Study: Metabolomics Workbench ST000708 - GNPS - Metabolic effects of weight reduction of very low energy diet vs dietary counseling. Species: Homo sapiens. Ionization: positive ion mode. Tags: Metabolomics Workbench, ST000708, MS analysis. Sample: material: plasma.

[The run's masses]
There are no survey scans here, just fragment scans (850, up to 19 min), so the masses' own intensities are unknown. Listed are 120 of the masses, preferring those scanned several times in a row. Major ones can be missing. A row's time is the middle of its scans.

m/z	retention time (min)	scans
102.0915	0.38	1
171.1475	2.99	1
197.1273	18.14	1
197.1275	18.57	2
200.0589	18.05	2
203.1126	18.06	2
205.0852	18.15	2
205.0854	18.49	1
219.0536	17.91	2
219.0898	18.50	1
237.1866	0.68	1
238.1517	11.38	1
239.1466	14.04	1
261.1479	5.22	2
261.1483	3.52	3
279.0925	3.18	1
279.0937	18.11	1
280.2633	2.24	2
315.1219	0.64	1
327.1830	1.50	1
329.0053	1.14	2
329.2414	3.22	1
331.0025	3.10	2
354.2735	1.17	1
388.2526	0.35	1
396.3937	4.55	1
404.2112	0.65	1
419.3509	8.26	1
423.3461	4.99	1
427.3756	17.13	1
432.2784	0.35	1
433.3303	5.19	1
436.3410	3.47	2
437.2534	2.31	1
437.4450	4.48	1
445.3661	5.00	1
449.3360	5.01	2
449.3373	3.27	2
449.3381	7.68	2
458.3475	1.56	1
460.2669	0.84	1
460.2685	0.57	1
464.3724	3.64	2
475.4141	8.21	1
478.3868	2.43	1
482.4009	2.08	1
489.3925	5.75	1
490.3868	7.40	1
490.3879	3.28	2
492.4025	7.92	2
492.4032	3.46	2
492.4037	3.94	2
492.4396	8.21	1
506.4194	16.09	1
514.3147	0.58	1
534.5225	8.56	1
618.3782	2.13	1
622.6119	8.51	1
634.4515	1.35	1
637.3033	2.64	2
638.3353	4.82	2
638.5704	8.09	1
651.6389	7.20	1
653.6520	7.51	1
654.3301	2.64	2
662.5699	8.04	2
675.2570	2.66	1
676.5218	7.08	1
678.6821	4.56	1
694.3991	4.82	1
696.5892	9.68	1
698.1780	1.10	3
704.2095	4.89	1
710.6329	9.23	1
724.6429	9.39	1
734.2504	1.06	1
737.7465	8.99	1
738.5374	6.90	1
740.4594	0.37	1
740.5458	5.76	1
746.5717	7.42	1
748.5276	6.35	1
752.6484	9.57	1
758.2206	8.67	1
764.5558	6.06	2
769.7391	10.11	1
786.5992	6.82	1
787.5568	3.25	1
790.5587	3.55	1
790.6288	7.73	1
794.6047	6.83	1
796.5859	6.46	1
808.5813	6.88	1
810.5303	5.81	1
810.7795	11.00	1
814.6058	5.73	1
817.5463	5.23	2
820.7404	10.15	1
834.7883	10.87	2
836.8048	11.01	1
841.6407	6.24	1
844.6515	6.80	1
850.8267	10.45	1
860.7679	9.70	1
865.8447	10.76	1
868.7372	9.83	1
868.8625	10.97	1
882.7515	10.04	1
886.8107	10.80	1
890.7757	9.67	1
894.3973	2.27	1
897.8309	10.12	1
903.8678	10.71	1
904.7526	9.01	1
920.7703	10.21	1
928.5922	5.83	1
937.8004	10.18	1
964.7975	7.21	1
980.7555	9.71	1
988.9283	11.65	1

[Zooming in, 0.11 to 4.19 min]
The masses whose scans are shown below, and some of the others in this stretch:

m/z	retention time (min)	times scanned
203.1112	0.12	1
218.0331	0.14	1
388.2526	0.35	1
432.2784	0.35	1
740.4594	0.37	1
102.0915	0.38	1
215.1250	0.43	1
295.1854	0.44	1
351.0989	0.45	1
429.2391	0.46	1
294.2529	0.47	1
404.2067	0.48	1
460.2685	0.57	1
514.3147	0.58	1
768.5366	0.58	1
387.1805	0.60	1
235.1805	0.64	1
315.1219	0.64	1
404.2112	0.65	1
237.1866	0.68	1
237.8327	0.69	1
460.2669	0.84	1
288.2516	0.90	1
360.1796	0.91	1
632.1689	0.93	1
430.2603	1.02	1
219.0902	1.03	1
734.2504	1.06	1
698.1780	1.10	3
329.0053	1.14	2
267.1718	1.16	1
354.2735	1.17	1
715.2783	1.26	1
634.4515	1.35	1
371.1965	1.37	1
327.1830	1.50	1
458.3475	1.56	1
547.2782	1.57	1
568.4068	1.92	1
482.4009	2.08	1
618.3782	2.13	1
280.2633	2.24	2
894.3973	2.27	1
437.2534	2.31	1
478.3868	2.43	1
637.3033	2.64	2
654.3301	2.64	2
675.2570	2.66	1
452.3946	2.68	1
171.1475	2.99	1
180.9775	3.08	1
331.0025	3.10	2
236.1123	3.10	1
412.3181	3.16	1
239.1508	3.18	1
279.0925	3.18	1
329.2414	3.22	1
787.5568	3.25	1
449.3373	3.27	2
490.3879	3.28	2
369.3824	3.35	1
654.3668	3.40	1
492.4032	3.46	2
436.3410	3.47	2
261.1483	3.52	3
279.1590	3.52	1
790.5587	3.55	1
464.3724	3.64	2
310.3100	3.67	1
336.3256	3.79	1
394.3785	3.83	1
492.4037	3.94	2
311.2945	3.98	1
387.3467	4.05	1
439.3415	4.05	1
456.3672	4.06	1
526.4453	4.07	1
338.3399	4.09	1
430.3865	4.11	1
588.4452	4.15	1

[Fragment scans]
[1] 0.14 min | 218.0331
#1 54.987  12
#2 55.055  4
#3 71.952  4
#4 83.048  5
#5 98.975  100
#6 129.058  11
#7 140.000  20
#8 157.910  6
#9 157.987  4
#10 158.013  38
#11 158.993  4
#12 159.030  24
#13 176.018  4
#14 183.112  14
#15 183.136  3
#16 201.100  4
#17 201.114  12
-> Likely calcium adduct ion: CaC6H12NO5+. Confidence 0.62.

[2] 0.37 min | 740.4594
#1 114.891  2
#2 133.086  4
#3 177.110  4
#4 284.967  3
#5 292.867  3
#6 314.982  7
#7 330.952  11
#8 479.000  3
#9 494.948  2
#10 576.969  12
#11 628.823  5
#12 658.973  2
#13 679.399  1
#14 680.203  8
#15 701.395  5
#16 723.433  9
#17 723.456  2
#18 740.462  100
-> Losses from the precursor: NH3 to 723.433. Small ions: 133.086 C6H13O3+. Possible markers: 133.086 (polyethylene glycol unit). Formula: undetermined. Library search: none.

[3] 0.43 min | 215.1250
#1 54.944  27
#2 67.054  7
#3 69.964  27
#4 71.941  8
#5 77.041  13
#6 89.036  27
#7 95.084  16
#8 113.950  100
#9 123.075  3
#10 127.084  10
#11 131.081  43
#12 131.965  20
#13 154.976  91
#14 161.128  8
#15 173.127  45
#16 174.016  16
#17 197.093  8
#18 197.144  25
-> Formula: undetermined. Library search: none.

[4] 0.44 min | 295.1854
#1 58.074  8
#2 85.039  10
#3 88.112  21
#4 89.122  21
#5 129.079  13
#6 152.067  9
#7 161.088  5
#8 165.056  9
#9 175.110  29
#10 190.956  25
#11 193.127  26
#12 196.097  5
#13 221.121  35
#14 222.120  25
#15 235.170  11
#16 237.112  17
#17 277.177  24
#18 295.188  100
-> Small ions: 88.112 C5H14N+, 85.039 C3H5N2O+. Formula: undetermined. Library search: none.

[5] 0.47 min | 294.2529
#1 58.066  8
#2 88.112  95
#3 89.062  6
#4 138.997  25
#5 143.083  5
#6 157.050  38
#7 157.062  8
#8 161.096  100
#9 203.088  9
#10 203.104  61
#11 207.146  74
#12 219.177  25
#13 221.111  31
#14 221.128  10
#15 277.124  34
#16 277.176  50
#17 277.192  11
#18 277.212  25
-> Small ions: 88.112 C5H14N+, 58.066 C3H8N+. Formula: undetermined. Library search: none.

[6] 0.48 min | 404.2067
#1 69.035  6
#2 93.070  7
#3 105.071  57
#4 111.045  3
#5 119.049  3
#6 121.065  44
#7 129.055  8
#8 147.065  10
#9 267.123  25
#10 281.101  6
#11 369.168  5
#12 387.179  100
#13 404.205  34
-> Ion C22H30NO6+, likely [M+NH4]+ of C22H26O6; structure open. Confidence 0.99.
Fragment ions: m/z 93.070 C7H9+; m/z 105.071 C8H9+; m/z 121.065 C8H9O+; m/z 129.055 C6H9O3+; m/z 147.065 C6H11O4+; m/z 267.123 C14H19O5+; m/z 281.101 C14H17O6+; m/z 369.168 C22H25O5+; m/z 387.179 C22H27O6+; m/z 404.205 C22H30NO6+ precursor
Possible structures for C22H26O6 [M+NH4]+ (probability): Cc1ccc(C2OC3COC(c4ccc(C)cc4)OC3C(C(O)CO)O2)cc1 (47%); Cc1cccc(C2OC3COC(c4cccc(C)c4)OC3C(C(O)CO)O2)c1 (6%); Cc1ccccc1C1OC2COC(c3ccccc3C)OC2C(C(O)CO)O1 (5%); Cc1ccc(C2OCC(C3OC(c4ccc(C)cc4)OC3C(O)CO)O2)cc1 (4%); not listed (38%)

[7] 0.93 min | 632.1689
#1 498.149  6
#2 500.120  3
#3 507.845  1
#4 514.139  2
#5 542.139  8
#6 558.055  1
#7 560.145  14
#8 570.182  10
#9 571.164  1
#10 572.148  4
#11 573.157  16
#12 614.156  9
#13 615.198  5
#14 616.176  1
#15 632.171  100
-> Losses from the precursor: C2H4O2 to 572.148. Candidate ion formulas, none certain: C32H30N3O9S+, score 0.18. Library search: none.

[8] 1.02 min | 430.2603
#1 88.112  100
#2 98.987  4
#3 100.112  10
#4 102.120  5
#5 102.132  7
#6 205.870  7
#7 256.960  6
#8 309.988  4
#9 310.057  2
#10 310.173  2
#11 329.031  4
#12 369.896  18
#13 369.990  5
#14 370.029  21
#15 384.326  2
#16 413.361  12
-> Small ions: 100.112 C6H14N+, 88.112 C5H14N+. Formula: undetermined. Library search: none.

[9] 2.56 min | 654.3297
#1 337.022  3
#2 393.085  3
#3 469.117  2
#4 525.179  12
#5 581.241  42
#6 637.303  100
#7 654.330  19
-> [M+NH4]+ of C33H50O8P2; best candidate, uncertain: CC(C)(C)c1ccc(OP2(=O)OCC3(CO2)COP(=O)(Oc2ccc(C(C)(C)C)cc2C(C)(C)C)OC3)c(C(C)(C)C)c1. Confidence 0.63.
Fragment ions: m/z 525.179 C25H35O8P2+; m/z 581.241 C29H43O8P2+; m/z 637.303 C33H51O8P2+; m/z 654.330 C33H54NO8P2+ precursor
Possible structures for C33H50O8P2 [M+NH4]+ (probability): CC(C)(C)c1ccc(OP2(=O)OCC3(CO2)COP(=O)(Oc2ccc(C(C)(C)C)cc2C(C)(C)C)OC3)c(C(C)(C)C)c1 (63%); not listed (37%)

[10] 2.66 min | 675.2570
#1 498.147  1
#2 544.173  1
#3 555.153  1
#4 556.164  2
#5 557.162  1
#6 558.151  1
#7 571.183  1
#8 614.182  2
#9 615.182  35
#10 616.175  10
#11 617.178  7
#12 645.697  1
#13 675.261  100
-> Comes out with scan 9, and together they fit one molecule, C33H50O8P2, as [M+NH4]+ there and [M+K]+ here. Going by this scan only: Candidate ion formulas, none certain: C37H38F3N4O3S+, score 0.09. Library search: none.

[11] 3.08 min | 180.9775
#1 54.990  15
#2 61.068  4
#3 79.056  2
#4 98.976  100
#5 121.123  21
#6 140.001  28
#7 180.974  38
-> Reads as inorganic or metal-containing ion. Confidence 0.80.

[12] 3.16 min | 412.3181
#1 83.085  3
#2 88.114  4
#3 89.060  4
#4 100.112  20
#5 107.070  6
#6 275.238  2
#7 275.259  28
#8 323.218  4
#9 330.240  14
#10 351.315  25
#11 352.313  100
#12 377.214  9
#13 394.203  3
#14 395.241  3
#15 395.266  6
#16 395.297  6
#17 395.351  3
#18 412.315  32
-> Small ions: 107.070 C4H11O3+, 100.112 C6H14N+. Formula: undetermined. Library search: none.

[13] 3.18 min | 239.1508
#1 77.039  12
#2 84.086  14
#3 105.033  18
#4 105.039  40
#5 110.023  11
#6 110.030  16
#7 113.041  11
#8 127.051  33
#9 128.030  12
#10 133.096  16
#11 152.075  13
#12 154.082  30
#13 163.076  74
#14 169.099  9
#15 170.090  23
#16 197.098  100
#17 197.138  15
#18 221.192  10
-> Small ions: 110.023 C5H4NO2+, 77.039 C6H5+. Formula: undetermined. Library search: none.

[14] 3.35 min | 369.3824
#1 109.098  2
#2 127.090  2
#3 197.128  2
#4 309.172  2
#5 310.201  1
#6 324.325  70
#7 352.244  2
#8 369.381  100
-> Losses from the precursor: C2H7N to 324.325. Candidate ion formulas, none certain: C23H49N2O+, score 0.36. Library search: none.

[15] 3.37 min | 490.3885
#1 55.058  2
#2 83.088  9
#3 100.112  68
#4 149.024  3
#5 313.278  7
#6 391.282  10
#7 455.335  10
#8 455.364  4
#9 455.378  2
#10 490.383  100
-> Candidate ion formulas, none certain: C30H52NO4+, score 0.60. Top candidate: [M+H]+ of C30H51NO4. Assuming C30H52NO4+: fragment formulas: 391.282 C24H39O4+, 100.112 C6H14N+. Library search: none.

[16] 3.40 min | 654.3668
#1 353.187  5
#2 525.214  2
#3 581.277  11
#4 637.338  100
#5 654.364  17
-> Losses from the precursor: NH3 to 637.338. Candidate ion formulas, none certain: C28H57NNaO14+, score 0.50. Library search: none.

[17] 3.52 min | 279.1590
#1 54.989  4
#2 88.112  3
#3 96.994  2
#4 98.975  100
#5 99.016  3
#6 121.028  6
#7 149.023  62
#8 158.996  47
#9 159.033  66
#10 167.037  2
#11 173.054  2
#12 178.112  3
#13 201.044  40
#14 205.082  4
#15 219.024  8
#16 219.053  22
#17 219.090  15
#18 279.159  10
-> Likely calcium adduct ion: CaC10H27N2O4+. Confidence 0.73.

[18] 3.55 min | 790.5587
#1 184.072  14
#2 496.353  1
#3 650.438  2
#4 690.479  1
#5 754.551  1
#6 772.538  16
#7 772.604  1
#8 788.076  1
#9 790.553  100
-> Ion formula probably C42H81NO10P+.

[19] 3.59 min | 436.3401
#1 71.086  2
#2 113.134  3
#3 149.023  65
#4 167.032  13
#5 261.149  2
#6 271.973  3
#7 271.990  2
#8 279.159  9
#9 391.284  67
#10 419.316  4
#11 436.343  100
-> Ion C26H46NO4+, likely [M+NH4]+ of C26H42O4; structure open. Confidence 0.94.
Fragment ions: m/z 149.023 C8H5O3+; m/z 279.159 C16H23O4+; m/z 391.284 C24H39O4+; m/z 419.316 C26H43O4+; m/z 436.343 C26H46NO4+ precursor

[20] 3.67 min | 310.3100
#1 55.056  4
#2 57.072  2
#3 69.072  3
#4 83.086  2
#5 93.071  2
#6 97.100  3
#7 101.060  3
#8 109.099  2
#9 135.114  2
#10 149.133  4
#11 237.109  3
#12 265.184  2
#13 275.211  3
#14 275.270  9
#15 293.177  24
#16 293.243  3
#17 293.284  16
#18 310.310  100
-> Ion formula C20H40NO+; adduct and structure open. A better scan would help confirm this.

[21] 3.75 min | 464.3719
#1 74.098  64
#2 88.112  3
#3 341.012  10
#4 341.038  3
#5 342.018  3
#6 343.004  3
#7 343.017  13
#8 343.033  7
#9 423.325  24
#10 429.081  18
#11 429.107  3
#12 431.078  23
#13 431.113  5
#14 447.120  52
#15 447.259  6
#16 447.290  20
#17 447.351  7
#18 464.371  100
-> Ion formula probably C28H50NO4+. A better scan would help confirm this.

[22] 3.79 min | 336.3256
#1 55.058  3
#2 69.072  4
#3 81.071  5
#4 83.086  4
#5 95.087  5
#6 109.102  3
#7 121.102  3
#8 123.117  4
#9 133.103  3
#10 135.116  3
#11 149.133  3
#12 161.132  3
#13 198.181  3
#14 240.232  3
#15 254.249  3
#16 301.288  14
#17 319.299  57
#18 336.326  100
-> Ion formula C22H42NO+; adduct and structure open. Confidence 0.99.
Fragment ions: m/z 83.086 C6H11+; m/z 109.102 C8H13+; m/z 123.117 C9H15+; m/z 135.116 C10H15+; m/z 149.133 C11H17+; m/z 161.132 C12H17+; m/z 240.232 C15H30NO+; m/z 301.288 C22H37+; m/z 319.299 C22H39O+; m/z 336.326 C22H42NO+ precursor

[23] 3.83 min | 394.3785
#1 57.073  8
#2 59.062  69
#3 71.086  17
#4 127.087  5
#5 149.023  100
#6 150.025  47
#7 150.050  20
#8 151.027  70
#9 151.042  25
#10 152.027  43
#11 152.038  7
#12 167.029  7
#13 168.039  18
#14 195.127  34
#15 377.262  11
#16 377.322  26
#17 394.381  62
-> Small ions: 168.039 C6H6N3O3+, 71.086 C5H11+. Formula: undetermined. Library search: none.

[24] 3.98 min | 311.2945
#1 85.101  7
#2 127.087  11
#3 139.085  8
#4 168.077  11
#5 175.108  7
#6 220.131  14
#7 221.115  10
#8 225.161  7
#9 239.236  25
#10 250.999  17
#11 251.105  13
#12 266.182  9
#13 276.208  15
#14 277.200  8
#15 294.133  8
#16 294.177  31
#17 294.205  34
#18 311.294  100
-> Ion formula probably C20H39O2+.

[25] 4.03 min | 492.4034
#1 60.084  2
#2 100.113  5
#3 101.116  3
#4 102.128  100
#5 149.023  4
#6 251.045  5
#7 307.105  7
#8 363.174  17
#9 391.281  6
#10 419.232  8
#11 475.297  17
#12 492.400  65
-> Small ions: 102.128 C6H16N+. Candidate ion formulas, none certain: C30H54NO4+, score 0.49. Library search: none.

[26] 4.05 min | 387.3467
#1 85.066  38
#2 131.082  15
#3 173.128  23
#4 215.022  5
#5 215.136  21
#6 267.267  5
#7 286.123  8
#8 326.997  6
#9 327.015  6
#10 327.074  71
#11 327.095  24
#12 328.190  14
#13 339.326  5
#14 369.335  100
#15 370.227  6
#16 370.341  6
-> Ion C23H47O4+, likely [M+H]+ of C23H46O4; structure open.

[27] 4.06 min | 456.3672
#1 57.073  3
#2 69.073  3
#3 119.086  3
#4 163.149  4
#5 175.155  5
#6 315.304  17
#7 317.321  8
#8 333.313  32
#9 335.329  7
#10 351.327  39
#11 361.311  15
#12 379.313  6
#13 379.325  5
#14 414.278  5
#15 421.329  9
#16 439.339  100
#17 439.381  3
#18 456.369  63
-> Ion C26H50NO5+, likely [M+NH4]+ of C26H46O5; structure open. Confidence 0.97.
Fragment ions: m/z 163.149 C12H19+; m/z 315.304 C23H39+; m/z 317.321 C23H41+; m/z 333.313 C23H41O+; m/z 335.329 C23H43O+; m/z 351.327 C23H43O2+; m/z 361.311 C24H41O2+; m/z 421.329 C26H45O4+; m/z 439.339 C26H47O5+; m/z 456.369 C26H50NO5+ precursor
Possible structures for C26H46O5 [M+NH4]+ (probability): CCCCCCCCCCCCCCCCCC=C1CC(CO)(COC(C)=O)OC1=O (46%); not listed (54%)

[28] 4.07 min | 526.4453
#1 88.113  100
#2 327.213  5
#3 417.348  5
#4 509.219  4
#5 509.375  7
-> Small ions: 88.113 C5H14N+. Formula: undetermined. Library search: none.

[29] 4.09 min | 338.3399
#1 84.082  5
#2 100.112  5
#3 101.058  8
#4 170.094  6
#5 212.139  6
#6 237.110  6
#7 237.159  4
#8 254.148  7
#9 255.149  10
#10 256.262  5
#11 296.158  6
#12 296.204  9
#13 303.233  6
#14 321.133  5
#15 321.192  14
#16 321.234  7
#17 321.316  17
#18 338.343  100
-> Ion formula probably C22H44NO+. A better scan would help confirm this.

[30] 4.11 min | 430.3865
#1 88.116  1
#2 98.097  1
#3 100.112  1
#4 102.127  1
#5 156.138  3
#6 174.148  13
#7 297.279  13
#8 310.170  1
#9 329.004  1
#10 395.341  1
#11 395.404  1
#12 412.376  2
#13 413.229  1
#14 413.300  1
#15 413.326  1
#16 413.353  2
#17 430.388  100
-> Ion C25H52NO4+, likely [M+H]+ of C25H51NO4; structure open. Confidence 0.95.
Fragment ions: m/z 98.097 C6H12N+; m/z 100.112 C6H14N+; m/z 102.127 C6H16N+; m/z 156.138 C9H18NO+; m/z 174.148 C9H20NO2+; m/z 297.279 C19H37O2+; m/z 412.376 C25H50NO3+; m/z 430.388 C25H52NO4+ precursor
Possible structures for C25H51NO4 [M+H]+ (probability): CCCCCCCCCCCCCCCC(=O)OC(C)CN(CC(C)O)CC(C)O (in silico) (17%); not listed (83%)

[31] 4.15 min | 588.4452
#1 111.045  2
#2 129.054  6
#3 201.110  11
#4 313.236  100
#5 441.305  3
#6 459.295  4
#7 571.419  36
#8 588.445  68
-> Ion formula probably C32H62NO8+. Confidence 0.53.
Fragment ions: m/z 129.054 C6H9O3+; m/z 313.236 C18H33O4+; m/z 459.295 C24H43O8+; m/z 571.419 C32H59O8+; m/z 588.445 C32H62NO8+ precursor

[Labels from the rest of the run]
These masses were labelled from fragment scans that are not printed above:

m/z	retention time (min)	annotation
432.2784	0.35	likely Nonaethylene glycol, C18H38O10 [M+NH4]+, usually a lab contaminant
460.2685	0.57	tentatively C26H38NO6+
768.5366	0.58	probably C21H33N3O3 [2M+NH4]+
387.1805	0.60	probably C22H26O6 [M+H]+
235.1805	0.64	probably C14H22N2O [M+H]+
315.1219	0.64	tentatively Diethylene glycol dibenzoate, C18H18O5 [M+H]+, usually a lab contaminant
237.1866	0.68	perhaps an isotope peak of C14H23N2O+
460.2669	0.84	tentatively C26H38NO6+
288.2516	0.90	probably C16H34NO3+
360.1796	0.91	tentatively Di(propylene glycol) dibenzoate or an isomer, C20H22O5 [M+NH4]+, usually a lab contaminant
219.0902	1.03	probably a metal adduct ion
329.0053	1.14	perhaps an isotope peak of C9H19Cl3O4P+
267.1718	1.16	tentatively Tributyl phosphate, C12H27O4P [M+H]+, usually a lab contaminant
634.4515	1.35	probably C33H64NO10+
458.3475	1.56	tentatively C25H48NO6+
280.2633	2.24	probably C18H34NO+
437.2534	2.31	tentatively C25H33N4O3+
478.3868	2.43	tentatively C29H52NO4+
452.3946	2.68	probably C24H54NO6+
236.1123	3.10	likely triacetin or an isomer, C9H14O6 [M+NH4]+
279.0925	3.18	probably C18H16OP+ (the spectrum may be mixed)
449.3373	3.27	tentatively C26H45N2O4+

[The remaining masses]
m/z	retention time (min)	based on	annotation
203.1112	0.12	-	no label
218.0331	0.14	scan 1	probably a calcium adduct ion
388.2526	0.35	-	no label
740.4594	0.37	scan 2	no label
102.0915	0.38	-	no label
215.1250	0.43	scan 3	no label
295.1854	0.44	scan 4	no label
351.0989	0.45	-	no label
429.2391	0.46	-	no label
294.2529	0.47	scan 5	no label
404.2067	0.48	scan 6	probably C22H26O6 [M+NH4]+
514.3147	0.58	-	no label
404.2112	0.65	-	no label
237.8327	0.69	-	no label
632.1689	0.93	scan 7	no label
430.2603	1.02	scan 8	no label
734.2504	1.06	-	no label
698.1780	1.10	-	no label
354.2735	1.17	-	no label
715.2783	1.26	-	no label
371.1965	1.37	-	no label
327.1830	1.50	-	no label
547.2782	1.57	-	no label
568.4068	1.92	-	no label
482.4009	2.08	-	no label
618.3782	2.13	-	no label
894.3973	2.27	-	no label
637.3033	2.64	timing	probably [M+H]+ of the molecule that gives 654.3301 (C33H50O8P2), usually a lab contaminant
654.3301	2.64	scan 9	tentatively CC(C)(C)c1ccc(OP2(=O)OCC3(CO2)COP(=O)(Oc2ccc(C(C)(C)C)cc2C(C)(C)C)OC3)c(C(C)(C)C)c1, C33H50O8P2 [M+NH4]+, usually a lab contaminant
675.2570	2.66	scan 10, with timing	probably [M+K]+ of the molecule that gives 654.3301 (C33H50O8P2), usually a lab contaminant
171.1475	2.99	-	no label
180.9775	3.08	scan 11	probably an inorganic or metal-containing ion
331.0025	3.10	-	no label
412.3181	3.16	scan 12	no label
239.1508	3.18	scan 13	no label
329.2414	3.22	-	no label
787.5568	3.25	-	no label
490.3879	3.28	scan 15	no label
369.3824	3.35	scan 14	no label
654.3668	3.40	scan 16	no label
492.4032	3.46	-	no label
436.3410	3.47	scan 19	probably C26H42O4 [M+NH4]+
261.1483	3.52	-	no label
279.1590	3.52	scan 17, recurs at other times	probably a calcium adduct ion (perhaps background, or a peak's tail)
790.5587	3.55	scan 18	tentatively C42H81NO10P+
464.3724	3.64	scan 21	tentatively C28H50NO4+
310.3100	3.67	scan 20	probably C20H40NO+
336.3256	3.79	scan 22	C22H42NO+
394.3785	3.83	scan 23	no label
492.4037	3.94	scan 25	no label
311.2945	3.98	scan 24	tentatively C20H39O2+
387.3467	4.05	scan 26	probably C23H46O4 [M+H]+
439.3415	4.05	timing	probably [M+H]+ of the molecule that gives 456.3672 (C26H46O5)
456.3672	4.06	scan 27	probably C26H46O5 [M+NH4]+
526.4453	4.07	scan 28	no label
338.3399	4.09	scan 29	tentatively C22H44NO+
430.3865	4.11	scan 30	probably C25H51NO4 [M+H]+
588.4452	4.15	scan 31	tentatively C32H62NO8+

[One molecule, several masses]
- At 2.64 min, 3 masses probably come from one molecule, tentatively CC(C)(C)c1ccc(OP2(=O)OCC3(CO2)COP(=O)(Oc2ccc(C(C)(C)C)cc2C(C)(C)C)OC3)c(C(C)(C)C)c1 (C33H50O8P2), usually a lab contaminant: 654.3301 [M+NH4]+, 637.3033 [M+H]+ and 675.2570 [M+K]+.
- At 4.06 min, 2 masses probably come from one molecule, C26H46O5: 456.3672 [M+NH4]+ and 439.3415 [M+H]+.